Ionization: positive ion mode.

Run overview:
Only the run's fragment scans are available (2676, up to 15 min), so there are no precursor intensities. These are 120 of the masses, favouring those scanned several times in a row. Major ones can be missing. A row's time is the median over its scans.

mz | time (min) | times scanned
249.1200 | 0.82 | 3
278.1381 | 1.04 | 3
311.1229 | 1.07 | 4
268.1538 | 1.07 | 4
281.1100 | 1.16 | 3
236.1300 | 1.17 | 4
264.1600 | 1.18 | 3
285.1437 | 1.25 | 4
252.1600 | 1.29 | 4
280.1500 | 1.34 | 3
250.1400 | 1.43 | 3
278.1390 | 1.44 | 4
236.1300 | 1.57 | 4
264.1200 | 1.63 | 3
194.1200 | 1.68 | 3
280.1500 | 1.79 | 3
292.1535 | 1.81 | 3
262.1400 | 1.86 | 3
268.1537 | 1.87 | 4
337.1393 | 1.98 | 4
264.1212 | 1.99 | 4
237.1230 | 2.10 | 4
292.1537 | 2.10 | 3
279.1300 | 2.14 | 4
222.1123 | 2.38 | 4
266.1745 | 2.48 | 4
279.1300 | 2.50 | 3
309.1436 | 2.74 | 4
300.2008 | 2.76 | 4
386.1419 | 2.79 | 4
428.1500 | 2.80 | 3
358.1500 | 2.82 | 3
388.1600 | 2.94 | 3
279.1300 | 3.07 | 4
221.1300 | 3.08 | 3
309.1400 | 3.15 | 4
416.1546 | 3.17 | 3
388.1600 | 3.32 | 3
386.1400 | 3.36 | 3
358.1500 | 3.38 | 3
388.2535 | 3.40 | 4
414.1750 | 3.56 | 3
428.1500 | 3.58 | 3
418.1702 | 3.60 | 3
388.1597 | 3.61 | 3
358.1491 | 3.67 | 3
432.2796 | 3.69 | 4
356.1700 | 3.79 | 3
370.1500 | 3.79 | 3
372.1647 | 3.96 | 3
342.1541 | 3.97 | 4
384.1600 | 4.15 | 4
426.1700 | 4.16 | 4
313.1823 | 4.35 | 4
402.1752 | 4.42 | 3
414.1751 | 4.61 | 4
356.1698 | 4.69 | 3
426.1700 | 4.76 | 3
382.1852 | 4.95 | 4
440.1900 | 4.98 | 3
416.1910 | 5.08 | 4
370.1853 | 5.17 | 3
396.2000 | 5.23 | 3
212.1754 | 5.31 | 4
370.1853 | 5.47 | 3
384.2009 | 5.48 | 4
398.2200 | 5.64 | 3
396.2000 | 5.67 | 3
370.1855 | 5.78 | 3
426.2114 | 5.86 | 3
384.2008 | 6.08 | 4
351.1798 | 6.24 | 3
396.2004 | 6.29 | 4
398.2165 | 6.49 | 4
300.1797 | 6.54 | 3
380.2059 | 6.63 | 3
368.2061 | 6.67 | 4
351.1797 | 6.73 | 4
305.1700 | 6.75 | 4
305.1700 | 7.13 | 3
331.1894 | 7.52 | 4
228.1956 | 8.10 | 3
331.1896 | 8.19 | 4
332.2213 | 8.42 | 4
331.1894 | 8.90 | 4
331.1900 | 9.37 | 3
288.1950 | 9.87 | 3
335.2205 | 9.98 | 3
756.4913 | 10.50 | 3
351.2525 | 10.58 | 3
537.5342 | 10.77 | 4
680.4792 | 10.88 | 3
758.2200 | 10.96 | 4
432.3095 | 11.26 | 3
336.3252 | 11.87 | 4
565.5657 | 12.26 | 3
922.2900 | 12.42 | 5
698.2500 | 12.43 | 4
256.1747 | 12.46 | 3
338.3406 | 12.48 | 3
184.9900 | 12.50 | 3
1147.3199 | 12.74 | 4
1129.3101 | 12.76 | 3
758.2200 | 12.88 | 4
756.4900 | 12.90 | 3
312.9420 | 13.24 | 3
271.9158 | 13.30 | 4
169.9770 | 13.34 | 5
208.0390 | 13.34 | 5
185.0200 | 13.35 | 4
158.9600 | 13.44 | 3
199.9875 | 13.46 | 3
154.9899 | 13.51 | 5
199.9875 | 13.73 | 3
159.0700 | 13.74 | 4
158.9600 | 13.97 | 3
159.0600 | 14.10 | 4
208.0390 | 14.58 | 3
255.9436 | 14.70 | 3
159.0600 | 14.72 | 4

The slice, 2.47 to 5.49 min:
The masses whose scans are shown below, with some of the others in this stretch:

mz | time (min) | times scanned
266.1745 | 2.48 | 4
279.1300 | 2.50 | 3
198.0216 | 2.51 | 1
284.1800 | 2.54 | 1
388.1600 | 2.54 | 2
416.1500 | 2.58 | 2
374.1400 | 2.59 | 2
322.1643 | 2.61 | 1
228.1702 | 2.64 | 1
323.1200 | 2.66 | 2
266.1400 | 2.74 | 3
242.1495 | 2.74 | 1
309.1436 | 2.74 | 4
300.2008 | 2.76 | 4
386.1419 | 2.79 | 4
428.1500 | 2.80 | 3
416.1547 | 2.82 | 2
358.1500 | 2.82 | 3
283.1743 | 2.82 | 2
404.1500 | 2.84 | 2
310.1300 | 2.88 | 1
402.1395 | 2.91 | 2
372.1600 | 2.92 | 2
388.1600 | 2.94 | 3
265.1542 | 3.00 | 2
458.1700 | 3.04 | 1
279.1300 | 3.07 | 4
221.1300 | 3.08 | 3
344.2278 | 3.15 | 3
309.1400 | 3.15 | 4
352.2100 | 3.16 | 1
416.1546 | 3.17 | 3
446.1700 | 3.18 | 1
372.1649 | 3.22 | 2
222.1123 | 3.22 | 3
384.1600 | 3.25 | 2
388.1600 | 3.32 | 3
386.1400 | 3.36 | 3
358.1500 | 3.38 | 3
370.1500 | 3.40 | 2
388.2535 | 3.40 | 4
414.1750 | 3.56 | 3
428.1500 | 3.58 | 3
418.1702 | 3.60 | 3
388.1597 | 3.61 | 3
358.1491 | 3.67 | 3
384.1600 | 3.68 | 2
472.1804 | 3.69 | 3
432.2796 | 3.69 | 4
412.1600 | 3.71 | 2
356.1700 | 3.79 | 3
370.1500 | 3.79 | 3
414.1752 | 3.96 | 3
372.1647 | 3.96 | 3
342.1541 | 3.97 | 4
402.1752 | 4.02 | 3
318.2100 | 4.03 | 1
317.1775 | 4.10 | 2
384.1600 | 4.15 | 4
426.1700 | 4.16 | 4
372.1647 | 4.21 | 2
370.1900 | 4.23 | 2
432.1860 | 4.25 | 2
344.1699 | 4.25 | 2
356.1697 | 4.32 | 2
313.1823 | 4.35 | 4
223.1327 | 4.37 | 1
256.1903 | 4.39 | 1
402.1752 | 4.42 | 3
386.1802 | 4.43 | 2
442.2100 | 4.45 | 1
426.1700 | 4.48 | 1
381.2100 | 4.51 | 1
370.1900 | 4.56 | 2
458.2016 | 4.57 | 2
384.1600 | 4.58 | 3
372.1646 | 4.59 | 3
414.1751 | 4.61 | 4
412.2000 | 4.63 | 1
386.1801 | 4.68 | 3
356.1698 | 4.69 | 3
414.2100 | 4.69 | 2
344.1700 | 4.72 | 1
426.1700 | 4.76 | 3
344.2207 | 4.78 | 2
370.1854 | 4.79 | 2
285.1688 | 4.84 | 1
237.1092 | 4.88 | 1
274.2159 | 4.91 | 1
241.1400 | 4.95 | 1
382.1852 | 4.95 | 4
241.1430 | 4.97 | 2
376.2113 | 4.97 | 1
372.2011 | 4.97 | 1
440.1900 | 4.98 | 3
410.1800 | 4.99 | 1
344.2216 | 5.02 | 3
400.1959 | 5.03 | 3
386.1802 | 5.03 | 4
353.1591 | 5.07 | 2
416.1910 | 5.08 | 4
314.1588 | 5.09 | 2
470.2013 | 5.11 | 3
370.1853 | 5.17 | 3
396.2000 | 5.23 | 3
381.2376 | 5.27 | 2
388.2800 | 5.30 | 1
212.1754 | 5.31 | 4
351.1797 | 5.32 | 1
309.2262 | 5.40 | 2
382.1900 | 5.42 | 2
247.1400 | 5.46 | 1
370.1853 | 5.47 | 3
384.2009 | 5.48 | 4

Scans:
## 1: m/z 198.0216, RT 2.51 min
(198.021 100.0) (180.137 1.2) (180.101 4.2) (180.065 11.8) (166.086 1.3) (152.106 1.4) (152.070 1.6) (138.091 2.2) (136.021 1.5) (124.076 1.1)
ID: Formula: undetermined. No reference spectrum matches.

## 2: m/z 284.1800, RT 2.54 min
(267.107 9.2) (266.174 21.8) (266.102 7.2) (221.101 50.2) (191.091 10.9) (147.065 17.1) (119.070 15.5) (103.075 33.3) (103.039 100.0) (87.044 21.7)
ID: Low-mass fragments fit 119.070 C5H11O3+, 103.075 C5H11O2+. Formula: undetermined. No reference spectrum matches.

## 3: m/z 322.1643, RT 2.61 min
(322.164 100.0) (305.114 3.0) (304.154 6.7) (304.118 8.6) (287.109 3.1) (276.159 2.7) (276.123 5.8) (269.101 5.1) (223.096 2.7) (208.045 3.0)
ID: The ion is C17H24NO5+. This scan alone may not settle the call.
Fragment ions: 322.164: C17H24NO5+ (precursor); 304.154: C17H22NO4+ loss of H2O; 276.159: C16H22NO3+ loss of CH2O2; 276.123: C15H18NO4+ loss of C2H6O; 223.096: C12H15O4+ loss of C5H9NO

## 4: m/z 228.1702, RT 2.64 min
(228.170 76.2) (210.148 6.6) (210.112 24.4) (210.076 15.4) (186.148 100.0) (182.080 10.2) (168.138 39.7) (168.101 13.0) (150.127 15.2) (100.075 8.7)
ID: Tentative composition C11H22N3O2+.
Fragment ions: 228.170: C11H22N3O2+ (precursor); 186.148: C10H20NO2+ loss of CH2N2; 168.138: C10H18NO+ loss of CH4N2O; 168.101: C9H14NO2+ loss of C2H8N2; 150.127: C10H16N+ loss of CH6N2O2; 100.075: C5H10NO+

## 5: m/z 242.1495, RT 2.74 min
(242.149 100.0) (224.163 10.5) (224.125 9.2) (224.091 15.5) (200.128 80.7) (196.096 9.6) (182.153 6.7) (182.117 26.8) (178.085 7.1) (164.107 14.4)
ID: Likely formula C11H19N3O3 ([M+H]+, ion C11H20N3O3+).
Structure candidates for C11H19N3O3 [M+H]+, most likely first: CC1(O)CC2CNC(=N)NC2(C)C(=O)CC1O, p=0.06; CC12CC3CNC(=N)NC3(C)C(O)(CC1O)O2, p=0.04; not listed, p=0.90
Fragment ions: 242.149: C11H20N3O3+ (precursor); 200.128: C10H18NO3+ loss of CH2N2; 196.096: C10H14NO3+ loss of CH6N2; 182.117: C10H16NO2+ loss of CH4N2O; 164.107: C10H14NO+ loss of CH6N2O2

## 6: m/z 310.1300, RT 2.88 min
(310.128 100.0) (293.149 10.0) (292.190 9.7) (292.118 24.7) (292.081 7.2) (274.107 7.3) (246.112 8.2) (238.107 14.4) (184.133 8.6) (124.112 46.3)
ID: Tentative composition C15H20NO6+.
Fragment ions: 310.128: C15H20NO6+ (precursor); 292.118: C15H18NO5+ loss of H2O; 274.107: C15H16NO4+ loss of 2 H2O; 246.112: C14H16NO3+ loss of CH2O2 + H2O; 238.107: C12H16NO4+ loss of C3H4O2; 124.112: C8H14N+

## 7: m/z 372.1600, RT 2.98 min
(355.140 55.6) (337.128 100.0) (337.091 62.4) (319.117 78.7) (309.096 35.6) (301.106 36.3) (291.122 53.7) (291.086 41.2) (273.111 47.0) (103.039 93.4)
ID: Likely metal adduct ion.

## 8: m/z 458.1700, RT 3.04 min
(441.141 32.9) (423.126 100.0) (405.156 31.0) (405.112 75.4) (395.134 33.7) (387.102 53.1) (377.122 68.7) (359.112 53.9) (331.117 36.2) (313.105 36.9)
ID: Formula: undetermined. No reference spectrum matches.

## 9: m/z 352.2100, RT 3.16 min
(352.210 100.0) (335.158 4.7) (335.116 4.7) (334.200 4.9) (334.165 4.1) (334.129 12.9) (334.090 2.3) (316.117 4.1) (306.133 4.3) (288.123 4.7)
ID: Neutral losses: H2O to 334.200. Formula: undetermined. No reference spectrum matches.

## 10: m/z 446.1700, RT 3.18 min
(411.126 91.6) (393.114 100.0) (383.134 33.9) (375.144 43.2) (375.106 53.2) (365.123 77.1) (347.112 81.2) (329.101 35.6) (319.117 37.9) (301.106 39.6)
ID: Formula: undetermined. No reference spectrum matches.

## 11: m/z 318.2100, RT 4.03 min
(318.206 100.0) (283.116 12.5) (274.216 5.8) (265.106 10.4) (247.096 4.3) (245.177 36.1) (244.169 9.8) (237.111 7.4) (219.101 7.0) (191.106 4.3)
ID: Formula: undetermined. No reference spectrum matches.

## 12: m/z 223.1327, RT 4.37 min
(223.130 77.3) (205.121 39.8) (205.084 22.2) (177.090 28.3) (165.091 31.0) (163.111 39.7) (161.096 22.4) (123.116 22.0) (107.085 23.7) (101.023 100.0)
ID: Neutral losses: C2H6O to 177.090, C2H4O2 to 163.111. Low-mass fragments fit 163.111 C11H15O+, 123.116 C9H15+, 107.085 C8H11+, 101.023 C4H5O3+. Formula: undetermined. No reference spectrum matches.

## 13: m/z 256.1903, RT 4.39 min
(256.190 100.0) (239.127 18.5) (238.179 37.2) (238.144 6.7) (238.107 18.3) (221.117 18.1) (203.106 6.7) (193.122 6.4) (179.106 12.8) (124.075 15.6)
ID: Tentative composition C14H26NO3+.
Fragment ions: 256.190: C14H26NO3+ (precursor); 238.179: C14H24NO2+ loss of H2O; 193.122: C12H17O2+; 179.106: C11H15O2+; 124.075: C7H10NO+

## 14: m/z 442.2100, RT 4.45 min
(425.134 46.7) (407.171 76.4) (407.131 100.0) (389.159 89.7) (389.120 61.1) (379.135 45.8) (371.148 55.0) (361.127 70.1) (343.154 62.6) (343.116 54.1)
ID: Formula: undetermined. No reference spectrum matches.

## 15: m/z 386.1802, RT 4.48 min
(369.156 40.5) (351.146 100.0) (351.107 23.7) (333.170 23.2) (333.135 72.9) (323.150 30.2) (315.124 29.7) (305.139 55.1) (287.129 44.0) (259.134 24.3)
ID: The ion is C18H28NO8+. This scan alone may not settle the call.

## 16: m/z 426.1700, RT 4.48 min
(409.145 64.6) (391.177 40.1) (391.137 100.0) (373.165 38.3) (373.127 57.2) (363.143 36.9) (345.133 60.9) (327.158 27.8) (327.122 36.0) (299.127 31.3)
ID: Formula: undetermined. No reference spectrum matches.

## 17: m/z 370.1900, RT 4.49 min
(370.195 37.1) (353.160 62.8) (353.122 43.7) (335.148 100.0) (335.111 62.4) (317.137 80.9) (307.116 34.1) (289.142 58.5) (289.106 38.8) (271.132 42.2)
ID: Likely calcium adduct ion: CaC17H32NO5+.

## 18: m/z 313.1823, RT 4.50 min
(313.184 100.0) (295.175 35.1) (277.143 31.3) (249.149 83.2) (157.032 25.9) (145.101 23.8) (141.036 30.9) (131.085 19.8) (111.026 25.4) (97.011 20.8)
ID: Tentative composition C17H29O3S+. This scan alone may not settle the call.
Fragment ions: 313.184: C17H29O3S+ (precursor); 249.149: C15H21O3+; 157.032: C7H9O2S+; 141.036: C7H9OS+; 131.085: C10H11+; 111.026: C6H7S+; 97.011: C5H5S+

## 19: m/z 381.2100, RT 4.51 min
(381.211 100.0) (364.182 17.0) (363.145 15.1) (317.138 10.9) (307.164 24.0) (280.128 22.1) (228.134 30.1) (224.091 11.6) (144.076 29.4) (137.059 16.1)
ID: Tentative composition C18H29N4O5+.
Fragment ions: 381.211: C18H29N4O5+ (precursor); 307.164: C16H23N2O4+ loss of C2H6N2O; 280.128: C13H18N3O4+; 228.134: C10H18N3O3+; 224.091: C11H14NO4+; 144.076: C5H10N3O2+; 137.059: C8H9O2+

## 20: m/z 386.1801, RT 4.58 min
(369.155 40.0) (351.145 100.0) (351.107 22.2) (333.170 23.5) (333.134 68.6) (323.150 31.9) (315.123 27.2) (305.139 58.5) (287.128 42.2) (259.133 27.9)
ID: Likely formula C18H24O8 ([M+NH4]+, ion C18H28NO8+).

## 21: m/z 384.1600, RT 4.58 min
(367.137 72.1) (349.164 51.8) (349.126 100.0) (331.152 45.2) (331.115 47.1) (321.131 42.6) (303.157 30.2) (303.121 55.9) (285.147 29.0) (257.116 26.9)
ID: Likely calcium adduct ion: CaC13H32N2O6S+.

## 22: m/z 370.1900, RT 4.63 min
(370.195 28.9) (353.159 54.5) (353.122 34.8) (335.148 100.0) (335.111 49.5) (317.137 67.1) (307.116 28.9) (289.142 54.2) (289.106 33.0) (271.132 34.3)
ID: Likely calcium adduct ion: CaC17H32NO5+.

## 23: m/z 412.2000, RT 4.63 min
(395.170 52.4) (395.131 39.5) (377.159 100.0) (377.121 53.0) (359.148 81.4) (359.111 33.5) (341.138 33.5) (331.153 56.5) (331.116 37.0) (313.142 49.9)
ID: Formula: undetermined. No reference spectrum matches.

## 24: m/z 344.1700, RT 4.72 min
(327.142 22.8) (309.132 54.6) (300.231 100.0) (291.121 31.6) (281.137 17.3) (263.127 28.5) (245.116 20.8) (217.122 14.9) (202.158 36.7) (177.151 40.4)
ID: The ion is C16H26NO7+.
Fragment ions: 327.142: C16H23O7+ loss of NH3; 309.132: C16H21O6+ loss of H2O + NH3; 291.121: C16H19O5+ loss of 2 H2O + NH3; 281.137: C15H21O5+ loss of CH5NO2; 263.127: C15H19O4+; 245.116: C15H17O3+; 217.122: C14H17O2+; 202.158: C14H20N+; 177.151: C12H19N+•

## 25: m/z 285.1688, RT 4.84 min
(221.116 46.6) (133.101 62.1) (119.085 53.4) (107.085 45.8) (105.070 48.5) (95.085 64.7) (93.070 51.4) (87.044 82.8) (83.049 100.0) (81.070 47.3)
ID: Tentative formulas, best first: C15H25O5+ 0.63. Assuming C15H25O5+: fragments: 221.116 C13H17O3+, 119.085 C9H11+, 107.085 C8H11+, 105.070 C8H9+, 95.085 C7H11+, 93.070 C7H9+, 87.044 C4H7O2+, 83.049 C5H7O+, 81.070 C6H9+. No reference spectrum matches. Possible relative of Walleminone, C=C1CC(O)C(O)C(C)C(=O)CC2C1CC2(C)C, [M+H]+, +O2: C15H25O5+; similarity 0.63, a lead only.

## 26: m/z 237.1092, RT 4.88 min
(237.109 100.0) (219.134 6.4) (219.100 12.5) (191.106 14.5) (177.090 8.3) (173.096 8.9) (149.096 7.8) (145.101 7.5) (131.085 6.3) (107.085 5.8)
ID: Tentative composition C11H18NaO4+.
Fragment ions: 237.109: C11H18NaO4+ (precursor); 177.090: C11H13O2+; 149.096: C10H13O+; 131.085: C10H11+; 107.085: C8H11+

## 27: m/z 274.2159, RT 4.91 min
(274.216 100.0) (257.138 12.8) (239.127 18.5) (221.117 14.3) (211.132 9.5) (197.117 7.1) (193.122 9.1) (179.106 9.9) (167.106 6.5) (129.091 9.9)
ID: Formula: undetermined. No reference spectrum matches.

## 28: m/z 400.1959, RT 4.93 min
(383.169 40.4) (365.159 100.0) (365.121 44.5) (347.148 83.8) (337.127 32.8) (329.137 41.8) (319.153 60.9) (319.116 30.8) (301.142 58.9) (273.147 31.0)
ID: Likely formula C19H26O8 ([M+NH4]+, ion C19H30NO8+).
Fragment ions: 383.169: C19H27O8+ loss of NH3; 365.159: C19H25O7+ loss of H2O + NH3; 347.148: C19H23O6+ loss of 2 H2O + NH3; 337.127: C17H21O7+; 329.137: C19H21O5+; 319.153: C18H23O5+; 319.116: C17H19O6+; 301.142: C18H21O4+; 273.147: C17H21O3+

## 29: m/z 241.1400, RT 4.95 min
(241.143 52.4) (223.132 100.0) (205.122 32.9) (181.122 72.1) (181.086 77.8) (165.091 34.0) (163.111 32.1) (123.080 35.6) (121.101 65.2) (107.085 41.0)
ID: The ion is C13H21O4+.
Fragment ions: 241.143: C13H21O4+ (precursor); 223.132: C13H19O3+ loss of H2O; 205.122: C13H17O2+ loss of 2 H2O; 181.122: C11H17O2+ loss of C2H4O2; 181.086: C10H13O3+ loss of C3H8O; 165.091: C10H13O2+ loss of C3H8O2; 163.111: C11H15O+ loss of C2H6O3; 123.080: C8H11O+; 107.085: C8H11+

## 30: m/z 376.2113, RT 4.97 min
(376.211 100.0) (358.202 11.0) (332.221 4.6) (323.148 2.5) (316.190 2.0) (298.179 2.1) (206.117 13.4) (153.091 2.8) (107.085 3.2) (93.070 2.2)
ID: The ion is C21H30NO5+.
Fragment ions: 376.211: C21H30NO5+ (precursor); 358.202: C21H28NO4+ loss of H2O; 332.221: C20H30NO3+ loss of CO2; 316.190: C19H26NO3+ loss of C2H4O2; 298.179: C19H24NO2+ loss of C2H6O3; 206.117: C12H16NO2+; 153.091: C9H13O2+; 107.085: C8H11+; 93.070: C7H9+

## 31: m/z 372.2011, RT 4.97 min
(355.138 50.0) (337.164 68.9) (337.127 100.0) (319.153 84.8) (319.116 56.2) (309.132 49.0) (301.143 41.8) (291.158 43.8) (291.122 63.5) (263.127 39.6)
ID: Likely formula C18H26O7 ([M+NH4]+, ion C18H30NO7+).
Structure candidates for C18H26O7 [M+NH4]+, most likely first: CCOC(=O)CCC12CCC3C(C)CCC4CC(=O)OC(O1)C43OO2, p=0.14; not listed, p=0.86
Fragment ions: 337.164: C18H25O6+ loss of H2O + NH3; 319.153: C18H23O5+ loss of 2 H2O + NH3; 309.132: C16H21O6+; 301.143: C18H21O4+; 291.158: C17H23O4+; 291.122: C16H19O5+; 263.127: C15H19O4+

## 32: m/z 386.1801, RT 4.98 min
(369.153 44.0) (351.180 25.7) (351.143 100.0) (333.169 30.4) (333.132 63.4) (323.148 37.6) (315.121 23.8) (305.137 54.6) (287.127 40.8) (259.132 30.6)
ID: Likely formula C18H24O8 ([M+NH4]+, ion C18H28NO8+).
Fragment ions: 369.153: C18H25O8+ loss of NH3; 351.143: C18H23O7+ loss of H2O + NH3; 333.132: C18H21O6+ loss of 2 H2O + NH3; 323.148: C17H23O6+ loss of CH5NO2; 315.121: C18H19O5+; 305.137: C17H21O5+; 287.127: C17H19O4+; 259.132: C16H19O3+

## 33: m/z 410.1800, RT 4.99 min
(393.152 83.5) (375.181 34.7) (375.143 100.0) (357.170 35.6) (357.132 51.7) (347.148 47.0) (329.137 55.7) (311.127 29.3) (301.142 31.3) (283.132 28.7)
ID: Likely formula C20H24O8 ([M+NH4]+, ion C20H28NO8+).
Fragment ions: 375.143: C20H23O7+ loss of H2O + NH3; 357.132: C20H21O6+ loss of 2 H2O + NH3; 347.148: C19H23O6+ loss of CH5NO2; 329.137: C19H21O5+; 311.127: C19H19O4+; 301.142: C18H21O4+; 283.132: C18H19O3+

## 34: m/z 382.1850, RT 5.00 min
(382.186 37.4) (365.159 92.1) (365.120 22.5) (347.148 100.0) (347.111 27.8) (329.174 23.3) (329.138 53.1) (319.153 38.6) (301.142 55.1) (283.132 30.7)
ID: The ion is C19H28NO7+.
Fragment ions: 382.186: C19H28NO7+ (precursor); 365.159: C19H25O7+ loss of NH3; 347.148: C19H23O6+ loss of H2O + NH3; 329.138: C19H21O5+ loss of 2 H2O + NH3; 319.153: C18H23O5+ loss of CH5NO2; 301.142: C18H21O4+; 283.132: C18H19O3+

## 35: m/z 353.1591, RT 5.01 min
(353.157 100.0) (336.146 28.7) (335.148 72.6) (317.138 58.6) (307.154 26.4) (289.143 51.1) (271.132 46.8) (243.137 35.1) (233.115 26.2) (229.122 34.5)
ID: The ion is C18H25O7+.
Fragment ions: 353.157: C18H25O7+ (precursor); 335.148: C18H23O6+ loss of H2O; 317.138: C18H21O5+ loss of 2 H2O; 307.154: C17H23O5+ loss of CH2O2; 289.143: C17H21O4+ loss of CH2O2 + H2O; 271.132: C17H19O3+; 243.137: C16H19O2+; 229.122: C15H17O2+

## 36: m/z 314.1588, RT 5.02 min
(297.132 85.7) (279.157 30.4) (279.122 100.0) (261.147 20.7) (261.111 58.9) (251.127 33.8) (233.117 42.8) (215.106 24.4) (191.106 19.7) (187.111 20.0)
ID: The ion is C15H24NO6+.
Fragment ions: 297.132: C15H21O6+ loss of NH3; 279.122: C15H19O5+ loss of H2O + NH3; 261.111: C15H17O4+ loss of 2 H2O + NH3; 251.127: C14H19O4+ loss of CH5NO2; 233.117: C14H17O3+; 215.106: C14H15O2+; 191.106: C12H15O2+; 187.111: C13H15O+

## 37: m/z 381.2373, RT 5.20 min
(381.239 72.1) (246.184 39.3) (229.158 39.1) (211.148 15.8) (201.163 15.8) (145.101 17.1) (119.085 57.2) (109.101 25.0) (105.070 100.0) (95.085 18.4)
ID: Low-mass fragments fit 119.085 C9H11+, 109.101 C8H13+, 105.070 C8H9+, 95.085 C7H11+. Tentative formulas, best first: C20H33N2O5+ 0.33. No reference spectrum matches.

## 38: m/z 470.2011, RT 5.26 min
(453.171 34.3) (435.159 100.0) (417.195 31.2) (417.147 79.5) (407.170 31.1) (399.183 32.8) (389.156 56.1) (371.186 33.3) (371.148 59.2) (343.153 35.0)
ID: Likely formula C22H28O10 ([M+NH4]+, ion C22H32NO10+).

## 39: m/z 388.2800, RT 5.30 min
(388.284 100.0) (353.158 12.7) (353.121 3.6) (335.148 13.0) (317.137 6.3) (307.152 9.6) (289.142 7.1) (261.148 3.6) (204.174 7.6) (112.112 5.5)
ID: Low-mass fragments fit 112.112 C7H14N+. Formula: undetermined. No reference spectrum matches.

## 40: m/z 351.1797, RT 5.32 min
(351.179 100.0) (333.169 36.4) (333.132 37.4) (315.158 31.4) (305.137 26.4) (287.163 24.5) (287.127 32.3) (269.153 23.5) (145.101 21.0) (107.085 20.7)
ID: Likely formula C19H26O6 ([M+H]+, ion C19H27O6+).
Fragment ions: 351.179: C19H27O6+ (precursor); 333.169: C19H25O5+ loss of H2O; 315.158: C19H23O4+ loss of 2 H2O; 305.137: C17H21O5+ loss of C2H6O; 287.163: C18H23O3+ loss of CH2O2 + H2O; 287.127: C17H19O4+; 269.153: C18H21O2+; 107.085: C8H11+

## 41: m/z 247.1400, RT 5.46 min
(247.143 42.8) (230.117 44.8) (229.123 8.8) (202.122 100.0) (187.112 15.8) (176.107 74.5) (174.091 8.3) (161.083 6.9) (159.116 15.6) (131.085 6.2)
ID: Formula: undetermined. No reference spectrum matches.

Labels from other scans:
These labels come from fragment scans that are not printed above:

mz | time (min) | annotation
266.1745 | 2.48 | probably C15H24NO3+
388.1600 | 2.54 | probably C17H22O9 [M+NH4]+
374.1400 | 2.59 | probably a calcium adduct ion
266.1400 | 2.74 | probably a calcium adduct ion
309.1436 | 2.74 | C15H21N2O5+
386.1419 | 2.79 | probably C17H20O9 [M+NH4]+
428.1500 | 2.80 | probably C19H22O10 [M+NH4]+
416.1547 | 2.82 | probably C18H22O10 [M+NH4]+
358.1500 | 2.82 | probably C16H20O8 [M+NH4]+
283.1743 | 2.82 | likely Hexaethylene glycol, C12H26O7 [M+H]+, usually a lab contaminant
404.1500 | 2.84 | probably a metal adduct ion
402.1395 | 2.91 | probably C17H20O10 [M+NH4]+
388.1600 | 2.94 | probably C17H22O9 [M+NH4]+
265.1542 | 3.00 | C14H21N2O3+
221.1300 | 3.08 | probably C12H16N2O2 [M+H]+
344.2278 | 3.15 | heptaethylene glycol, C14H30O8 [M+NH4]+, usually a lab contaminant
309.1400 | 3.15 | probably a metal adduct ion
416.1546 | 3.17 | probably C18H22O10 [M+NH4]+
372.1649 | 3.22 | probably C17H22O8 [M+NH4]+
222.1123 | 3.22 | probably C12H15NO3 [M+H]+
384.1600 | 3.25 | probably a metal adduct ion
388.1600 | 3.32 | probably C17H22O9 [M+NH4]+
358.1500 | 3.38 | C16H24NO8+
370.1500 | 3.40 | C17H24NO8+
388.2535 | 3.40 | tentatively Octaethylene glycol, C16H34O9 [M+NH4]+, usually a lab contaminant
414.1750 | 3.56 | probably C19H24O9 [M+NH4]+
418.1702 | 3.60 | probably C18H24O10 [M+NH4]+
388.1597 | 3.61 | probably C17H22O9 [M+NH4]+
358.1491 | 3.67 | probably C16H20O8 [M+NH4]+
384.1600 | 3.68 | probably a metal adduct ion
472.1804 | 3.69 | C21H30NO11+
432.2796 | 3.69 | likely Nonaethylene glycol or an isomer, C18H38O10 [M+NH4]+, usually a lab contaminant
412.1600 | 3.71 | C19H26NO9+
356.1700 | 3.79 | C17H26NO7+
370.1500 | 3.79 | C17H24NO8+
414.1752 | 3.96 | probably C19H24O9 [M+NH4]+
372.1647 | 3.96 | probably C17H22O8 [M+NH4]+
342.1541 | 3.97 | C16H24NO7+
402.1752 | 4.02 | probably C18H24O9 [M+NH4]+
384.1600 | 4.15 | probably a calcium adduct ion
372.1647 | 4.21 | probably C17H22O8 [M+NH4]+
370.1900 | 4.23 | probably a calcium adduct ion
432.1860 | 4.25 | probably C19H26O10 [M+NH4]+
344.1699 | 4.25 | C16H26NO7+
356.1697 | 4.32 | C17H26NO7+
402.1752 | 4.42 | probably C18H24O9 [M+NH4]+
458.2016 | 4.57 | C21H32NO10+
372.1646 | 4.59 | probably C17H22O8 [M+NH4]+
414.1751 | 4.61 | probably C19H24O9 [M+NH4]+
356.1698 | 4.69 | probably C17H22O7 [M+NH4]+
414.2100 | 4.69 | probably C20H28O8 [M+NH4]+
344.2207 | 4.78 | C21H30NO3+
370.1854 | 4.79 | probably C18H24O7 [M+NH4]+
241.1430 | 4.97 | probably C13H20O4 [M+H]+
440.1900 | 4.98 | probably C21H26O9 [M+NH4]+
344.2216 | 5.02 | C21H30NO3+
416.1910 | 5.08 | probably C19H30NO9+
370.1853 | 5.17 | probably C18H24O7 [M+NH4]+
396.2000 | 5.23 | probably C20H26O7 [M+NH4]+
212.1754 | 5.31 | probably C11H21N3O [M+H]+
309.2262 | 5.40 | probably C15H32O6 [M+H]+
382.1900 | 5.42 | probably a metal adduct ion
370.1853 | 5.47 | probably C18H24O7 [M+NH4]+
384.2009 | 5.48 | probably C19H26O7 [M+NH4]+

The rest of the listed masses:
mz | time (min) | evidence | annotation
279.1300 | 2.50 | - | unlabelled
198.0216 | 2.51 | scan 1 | unlabelled
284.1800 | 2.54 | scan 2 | unlabelled
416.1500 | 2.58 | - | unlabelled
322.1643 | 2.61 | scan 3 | probably C17H24NO5+
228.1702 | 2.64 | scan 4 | tentatively C11H22N3O2+
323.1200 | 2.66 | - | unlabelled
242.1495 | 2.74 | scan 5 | probably C11H19N3O3 [M+H]+
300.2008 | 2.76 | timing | probably [M+NH4]+ of the molecule that gives 283.1743 (likely Hexaethylene glycol), usually a lab contaminant
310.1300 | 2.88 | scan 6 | tentatively C15H20NO6+
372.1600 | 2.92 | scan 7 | probably a metal adduct ion
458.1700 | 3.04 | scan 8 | unlabelled
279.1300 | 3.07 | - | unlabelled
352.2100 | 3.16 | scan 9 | unlabelled
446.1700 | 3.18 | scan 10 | unlabelled
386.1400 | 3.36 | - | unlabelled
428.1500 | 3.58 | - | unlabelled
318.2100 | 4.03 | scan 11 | unlabelled
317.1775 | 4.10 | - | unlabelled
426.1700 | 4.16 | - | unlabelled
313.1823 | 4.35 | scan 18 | tentatively C17H29O3S+
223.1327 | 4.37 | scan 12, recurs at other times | unlabelled (perhaps background, or a peak's tail)
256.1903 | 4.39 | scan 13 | tentatively C14H26NO3+
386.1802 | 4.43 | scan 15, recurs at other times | probably C18H28NO8+ (perhaps background, or a peak's tail)
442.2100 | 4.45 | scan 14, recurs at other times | unlabelled (perhaps background, or a peak's tail)
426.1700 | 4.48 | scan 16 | unlabelled
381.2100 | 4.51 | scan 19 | tentatively C18H29N4O5+
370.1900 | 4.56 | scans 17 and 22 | probably a calcium adduct ion
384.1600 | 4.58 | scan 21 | probably a calcium adduct ion
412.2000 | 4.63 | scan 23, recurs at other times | unlabelled (perhaps background, or a peak's tail)
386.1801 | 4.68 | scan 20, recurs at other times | probably C18H24O8 [M+NH4]+ (perhaps background, or a peak's tail)
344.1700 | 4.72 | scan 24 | C16H26NO7+
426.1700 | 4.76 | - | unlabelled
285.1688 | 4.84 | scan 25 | unlabelled
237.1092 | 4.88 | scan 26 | tentatively C11H18NaO4+
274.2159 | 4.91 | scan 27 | unlabelled
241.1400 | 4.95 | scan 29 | C13H21O4+
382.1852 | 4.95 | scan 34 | C19H28NO7+
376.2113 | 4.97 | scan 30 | C21H30NO5+
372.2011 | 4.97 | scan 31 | probably C18H26O7 [M+NH4]+
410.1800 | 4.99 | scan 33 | probably C20H24O8 [M+NH4]+
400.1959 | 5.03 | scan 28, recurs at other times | probably C19H26O8 [M+NH4]+ (perhaps background, or a peak's tail)
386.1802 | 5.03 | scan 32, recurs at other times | probably C18H24O8 [M+NH4]+ (perhaps background, or a peak's tail)
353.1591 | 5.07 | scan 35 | C18H25O7+
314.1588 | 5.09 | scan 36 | C15H24NO6+
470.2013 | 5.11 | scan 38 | probably C22H28O10 [M+NH4]+
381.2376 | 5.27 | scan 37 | unlabelled
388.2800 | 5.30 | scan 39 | unlabelled
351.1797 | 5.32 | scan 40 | probably C19H26O6 [M+H]+
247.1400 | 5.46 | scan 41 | unlabelled

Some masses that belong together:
- At 2.82 min, 2 masses probably come from one molecule, likely Hexaethylene glycol (C12H26O7), usually a lab contaminant: 283.1743 [M+H]+ and 300.2008 [M+NH4]+.